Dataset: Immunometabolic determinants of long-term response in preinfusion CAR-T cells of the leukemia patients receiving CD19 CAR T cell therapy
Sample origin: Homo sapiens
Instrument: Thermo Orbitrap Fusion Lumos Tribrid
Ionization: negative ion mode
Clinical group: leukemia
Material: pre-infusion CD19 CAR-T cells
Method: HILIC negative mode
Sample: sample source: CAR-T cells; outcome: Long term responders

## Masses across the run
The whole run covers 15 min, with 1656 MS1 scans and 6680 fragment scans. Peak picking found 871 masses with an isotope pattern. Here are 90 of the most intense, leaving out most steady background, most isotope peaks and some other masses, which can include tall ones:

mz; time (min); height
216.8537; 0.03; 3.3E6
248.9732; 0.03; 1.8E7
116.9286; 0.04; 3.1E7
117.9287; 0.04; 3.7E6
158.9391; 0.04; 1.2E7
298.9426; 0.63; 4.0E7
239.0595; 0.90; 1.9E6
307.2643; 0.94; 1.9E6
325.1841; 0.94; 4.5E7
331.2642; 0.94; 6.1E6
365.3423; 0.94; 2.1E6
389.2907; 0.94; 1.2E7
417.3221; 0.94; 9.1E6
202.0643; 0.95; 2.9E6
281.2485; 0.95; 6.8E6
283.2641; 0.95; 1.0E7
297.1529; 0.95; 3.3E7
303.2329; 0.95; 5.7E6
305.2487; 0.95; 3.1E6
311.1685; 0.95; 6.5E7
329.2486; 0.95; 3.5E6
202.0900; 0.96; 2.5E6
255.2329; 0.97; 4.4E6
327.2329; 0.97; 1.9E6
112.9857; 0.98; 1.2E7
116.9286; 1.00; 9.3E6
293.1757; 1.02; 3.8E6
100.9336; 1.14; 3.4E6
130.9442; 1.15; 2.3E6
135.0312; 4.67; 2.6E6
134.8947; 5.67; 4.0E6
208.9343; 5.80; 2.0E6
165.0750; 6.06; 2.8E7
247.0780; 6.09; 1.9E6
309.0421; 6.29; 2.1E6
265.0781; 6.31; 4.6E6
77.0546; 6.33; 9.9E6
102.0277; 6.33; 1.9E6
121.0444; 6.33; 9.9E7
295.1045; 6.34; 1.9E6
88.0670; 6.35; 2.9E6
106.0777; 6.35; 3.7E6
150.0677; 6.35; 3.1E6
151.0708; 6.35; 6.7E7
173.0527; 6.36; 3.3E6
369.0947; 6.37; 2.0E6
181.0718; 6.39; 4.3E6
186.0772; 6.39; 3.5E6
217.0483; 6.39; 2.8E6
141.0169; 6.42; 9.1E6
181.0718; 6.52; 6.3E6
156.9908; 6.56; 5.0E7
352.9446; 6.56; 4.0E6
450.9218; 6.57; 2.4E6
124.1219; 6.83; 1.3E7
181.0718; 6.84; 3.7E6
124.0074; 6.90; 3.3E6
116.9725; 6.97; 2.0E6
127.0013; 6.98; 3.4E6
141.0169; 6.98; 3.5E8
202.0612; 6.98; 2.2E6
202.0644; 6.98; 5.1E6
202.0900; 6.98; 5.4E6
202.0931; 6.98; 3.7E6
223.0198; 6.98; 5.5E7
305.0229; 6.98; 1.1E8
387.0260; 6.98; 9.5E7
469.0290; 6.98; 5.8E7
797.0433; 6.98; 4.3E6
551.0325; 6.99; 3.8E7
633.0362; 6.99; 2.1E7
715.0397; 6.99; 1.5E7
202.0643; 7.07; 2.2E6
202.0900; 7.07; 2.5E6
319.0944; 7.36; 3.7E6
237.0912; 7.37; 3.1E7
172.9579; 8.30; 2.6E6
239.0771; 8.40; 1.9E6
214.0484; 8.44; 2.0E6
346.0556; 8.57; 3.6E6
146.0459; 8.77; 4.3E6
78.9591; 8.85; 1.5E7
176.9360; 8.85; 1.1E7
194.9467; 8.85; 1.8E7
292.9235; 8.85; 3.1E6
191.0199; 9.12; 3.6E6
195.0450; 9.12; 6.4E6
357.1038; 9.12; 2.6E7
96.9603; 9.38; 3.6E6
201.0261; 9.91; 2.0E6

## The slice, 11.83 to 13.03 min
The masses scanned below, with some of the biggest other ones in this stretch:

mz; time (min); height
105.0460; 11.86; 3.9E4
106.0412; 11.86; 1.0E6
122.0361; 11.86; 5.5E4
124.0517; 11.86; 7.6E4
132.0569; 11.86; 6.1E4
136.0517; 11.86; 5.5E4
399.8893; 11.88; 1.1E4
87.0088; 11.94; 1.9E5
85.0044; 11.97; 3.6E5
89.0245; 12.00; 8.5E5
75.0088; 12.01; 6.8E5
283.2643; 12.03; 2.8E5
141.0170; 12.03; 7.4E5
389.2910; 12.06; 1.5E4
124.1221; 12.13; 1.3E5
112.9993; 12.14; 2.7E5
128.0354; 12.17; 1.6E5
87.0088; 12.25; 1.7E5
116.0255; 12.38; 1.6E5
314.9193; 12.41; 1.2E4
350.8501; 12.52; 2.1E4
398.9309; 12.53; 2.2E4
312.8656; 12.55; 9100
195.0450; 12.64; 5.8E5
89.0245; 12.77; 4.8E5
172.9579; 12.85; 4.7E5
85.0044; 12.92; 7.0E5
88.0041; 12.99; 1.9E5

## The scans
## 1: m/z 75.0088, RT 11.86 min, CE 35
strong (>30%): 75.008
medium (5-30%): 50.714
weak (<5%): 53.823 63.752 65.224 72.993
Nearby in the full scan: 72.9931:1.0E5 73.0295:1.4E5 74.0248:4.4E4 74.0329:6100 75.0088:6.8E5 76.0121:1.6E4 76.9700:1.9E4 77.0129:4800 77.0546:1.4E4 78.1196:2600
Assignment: The ion is C2H3O3-. This scan alone may not settle the call.

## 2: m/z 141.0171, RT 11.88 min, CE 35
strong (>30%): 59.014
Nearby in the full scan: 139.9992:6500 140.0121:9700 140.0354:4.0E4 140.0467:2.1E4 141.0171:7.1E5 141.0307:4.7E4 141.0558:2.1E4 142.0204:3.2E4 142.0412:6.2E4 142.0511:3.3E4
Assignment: The ion is C4H6NaO4-. Another ion of the same compound would help confirm this. (p = 0.91)

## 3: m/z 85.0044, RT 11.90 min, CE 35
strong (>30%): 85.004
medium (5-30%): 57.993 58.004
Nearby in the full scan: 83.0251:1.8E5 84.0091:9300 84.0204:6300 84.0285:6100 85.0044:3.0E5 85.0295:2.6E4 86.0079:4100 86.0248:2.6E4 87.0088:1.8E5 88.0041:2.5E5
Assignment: Likely formula C2H2N2O2 ([M-H]-, ion C2HN2O2-). This scan alone may not settle the call. (p = 0.87)

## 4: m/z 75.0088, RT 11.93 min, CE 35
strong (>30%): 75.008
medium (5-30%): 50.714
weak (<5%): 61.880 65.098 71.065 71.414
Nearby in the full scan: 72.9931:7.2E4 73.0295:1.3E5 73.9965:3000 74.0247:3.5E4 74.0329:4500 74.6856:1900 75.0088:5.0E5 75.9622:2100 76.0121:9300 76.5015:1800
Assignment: The ion is C2H3O3-. This scan alone may not settle the call.

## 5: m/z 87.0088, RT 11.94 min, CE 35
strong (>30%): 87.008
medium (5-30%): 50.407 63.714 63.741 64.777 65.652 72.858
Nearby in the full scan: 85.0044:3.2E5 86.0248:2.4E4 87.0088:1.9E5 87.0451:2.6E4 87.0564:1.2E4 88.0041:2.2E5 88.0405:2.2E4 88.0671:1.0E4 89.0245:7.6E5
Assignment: Ion formula probably C3H3O3-. This scan alone may not settle the call.

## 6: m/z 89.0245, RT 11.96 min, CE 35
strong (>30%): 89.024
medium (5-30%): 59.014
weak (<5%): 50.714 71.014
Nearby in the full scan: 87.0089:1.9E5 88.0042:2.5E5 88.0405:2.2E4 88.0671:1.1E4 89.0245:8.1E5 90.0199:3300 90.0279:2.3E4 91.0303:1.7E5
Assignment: Assigned ions: 71.014 C3H3O2-, 59.014 C2H3O2-. Likely formula C3H6O3 ([M-H]-, ion C3H5O3-). (p = 0.99). Likely class: Organooxygen compounds.
Chance of each structure for C3H6O3 [M-H]-: Glyceraldehyde, O=CC(O)CO (0.18); 3-hydroxypropionic acid, O=C(O)CCO (0.16); Lactic acid, CC(O)C(=O)O (0.05); something else (0.61)

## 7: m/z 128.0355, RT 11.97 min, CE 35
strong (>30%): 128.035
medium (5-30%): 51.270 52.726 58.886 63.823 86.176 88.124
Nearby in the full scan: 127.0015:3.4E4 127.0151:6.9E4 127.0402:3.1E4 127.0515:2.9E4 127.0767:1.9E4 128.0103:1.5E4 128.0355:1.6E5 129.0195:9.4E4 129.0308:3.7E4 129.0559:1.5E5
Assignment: The ion is C5H6NO3-. This scan alone may not settle the call.

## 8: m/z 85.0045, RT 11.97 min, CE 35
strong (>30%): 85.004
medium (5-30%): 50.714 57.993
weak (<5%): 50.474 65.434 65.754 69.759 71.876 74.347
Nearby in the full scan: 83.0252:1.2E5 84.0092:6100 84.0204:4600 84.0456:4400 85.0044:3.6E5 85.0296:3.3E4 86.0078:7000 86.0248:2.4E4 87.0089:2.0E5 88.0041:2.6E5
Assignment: The ion is C2HN2O2-. This scan alone may not settle the call.

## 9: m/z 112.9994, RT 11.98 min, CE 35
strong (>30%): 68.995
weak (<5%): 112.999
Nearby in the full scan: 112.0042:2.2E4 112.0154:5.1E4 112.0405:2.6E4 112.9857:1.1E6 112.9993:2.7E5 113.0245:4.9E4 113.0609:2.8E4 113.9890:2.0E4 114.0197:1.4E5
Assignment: Ion formula probably C3HN2O3-. This scan alone may not settle the call. Some main peaks are unassigned, so the spectrum may be mixed. The spectrum may be mixed.

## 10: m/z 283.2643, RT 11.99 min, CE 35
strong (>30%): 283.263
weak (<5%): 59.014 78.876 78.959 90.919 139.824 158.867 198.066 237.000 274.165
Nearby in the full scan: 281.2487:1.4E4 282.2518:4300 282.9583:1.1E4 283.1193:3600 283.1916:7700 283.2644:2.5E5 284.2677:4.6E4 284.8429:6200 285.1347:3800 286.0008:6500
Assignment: Likely formula C18H36O2 ([M-H]-, ion C18H35O2-).

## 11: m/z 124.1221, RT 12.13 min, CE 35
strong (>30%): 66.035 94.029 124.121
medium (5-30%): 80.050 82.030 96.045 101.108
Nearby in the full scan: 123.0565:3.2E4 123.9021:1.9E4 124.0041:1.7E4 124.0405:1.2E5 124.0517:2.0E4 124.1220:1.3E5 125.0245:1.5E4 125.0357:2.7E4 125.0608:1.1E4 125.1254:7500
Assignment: No annotation. The spectrum may be mixed.

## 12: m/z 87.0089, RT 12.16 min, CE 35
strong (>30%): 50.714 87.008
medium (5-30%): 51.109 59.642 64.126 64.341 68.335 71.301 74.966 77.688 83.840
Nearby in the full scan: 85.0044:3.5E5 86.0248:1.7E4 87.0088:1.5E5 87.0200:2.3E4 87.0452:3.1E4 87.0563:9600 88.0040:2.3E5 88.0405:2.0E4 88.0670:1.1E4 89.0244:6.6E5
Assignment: The ion is C3H3O3-. This scan alone may not settle the call. Some main peaks are unassigned, so the spectrum may be mixed.

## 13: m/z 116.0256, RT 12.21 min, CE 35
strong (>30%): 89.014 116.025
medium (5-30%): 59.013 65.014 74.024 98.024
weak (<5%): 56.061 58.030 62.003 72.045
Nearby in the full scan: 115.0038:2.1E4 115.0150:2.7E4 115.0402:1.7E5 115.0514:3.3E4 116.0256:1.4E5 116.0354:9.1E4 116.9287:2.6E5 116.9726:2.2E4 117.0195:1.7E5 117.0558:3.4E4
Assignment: Likely formula C6H3N3 ([M-H]-, ion C6H2N3-).

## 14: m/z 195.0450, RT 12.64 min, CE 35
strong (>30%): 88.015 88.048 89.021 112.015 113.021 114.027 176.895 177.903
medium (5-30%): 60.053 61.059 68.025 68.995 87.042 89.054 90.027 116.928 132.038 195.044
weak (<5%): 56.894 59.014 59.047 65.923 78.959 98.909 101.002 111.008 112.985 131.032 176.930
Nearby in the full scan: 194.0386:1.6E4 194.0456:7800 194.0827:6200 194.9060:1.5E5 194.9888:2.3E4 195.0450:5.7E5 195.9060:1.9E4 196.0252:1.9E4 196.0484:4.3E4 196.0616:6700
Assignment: Ion formula probably C5H11N2O4S-. The call may need more than this one scan. Some main peaks are unassigned, so the spectrum may be mixed.

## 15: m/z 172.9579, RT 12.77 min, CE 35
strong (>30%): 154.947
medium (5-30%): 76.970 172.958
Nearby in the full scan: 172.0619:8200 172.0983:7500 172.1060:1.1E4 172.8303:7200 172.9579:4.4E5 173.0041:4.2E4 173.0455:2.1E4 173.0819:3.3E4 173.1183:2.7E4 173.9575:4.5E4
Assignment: Likely inorganic or metal-containing ion. This scan alone may not settle the call. (p = 0.78)

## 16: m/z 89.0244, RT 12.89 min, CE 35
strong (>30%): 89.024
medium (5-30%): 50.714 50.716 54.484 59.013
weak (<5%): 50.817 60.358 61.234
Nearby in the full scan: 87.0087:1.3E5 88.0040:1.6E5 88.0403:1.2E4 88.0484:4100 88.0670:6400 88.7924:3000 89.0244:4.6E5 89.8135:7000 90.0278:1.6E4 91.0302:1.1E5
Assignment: The ion is C3H5O3-. This scan alone may not settle the call.

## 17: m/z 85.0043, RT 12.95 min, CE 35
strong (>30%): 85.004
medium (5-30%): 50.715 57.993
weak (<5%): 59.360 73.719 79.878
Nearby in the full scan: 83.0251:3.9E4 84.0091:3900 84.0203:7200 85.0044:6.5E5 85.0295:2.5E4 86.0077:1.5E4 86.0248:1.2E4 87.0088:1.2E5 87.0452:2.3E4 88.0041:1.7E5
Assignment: Likely formula C2H2N2O2 ([M-H]-, ion C2HN2O2-).

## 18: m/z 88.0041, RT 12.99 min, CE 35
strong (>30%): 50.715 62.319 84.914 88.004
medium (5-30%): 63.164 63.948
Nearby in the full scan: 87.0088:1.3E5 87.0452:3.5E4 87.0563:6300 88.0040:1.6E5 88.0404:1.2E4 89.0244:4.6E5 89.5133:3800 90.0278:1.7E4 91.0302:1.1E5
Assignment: The ion is C2H2NO3-. This scan alone may not settle the call. Some main peaks are unassigned, so the spectrum may be mixed.

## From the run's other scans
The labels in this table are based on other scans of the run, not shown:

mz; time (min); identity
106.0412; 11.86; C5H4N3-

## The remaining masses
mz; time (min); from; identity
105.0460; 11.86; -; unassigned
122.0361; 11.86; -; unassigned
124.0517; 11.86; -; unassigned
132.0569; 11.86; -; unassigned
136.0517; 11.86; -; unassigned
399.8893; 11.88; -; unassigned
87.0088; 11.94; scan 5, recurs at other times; tentatively C3H3O3- (perhaps background, or a peak's tail)
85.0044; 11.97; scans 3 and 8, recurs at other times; probably C2H2N2O2 [M-H]- (perhaps background, or a peak's tail)
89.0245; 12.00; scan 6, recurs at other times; probably C3H6O3 [M-H]- (perhaps background, or a peak's tail)
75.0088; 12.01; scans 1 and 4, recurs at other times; probably C2H3O3- (perhaps background, or a peak's tail)
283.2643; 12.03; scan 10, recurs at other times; probably C18H36O2 [M-H]- (perhaps background, or a peak's tail)
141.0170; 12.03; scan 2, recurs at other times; probably C4H6NaO4- (perhaps background, or a peak's tail)
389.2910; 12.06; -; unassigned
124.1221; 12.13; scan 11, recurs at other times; unassigned (perhaps background, or a peak's tail)
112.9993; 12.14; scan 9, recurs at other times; tentatively C3HN2O3- (the spectrum may be mixed) (perhaps background, or a peak's tail)
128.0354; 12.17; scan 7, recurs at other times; probably C5H6NO3- (perhaps background, or a peak's tail)
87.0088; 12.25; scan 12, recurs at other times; probably C3H3O3- (the spectrum may be mixed) (perhaps background, or a peak's tail)
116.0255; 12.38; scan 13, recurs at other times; probably C6H3N3 [M-H]- (perhaps background, or a peak's tail)
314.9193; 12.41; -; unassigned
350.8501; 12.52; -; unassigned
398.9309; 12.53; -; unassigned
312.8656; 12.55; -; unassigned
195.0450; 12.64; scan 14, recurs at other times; tentatively C5H11N2O4S- (the spectrum may be mixed) (perhaps background, or a peak's tail)
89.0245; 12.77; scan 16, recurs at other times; probably C3H5O3- (perhaps background, or a peak's tail)
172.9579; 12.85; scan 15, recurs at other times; probably an inorganic or metal-containing ion (perhaps background, or a peak's tail)
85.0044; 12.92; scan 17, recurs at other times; probably C2H2N2O2 [M-H]- (perhaps background, or a peak's tail)
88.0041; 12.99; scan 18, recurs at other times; probably C2H2NO3- (the spectrum may be mixed) (perhaps background, or a peak's tail)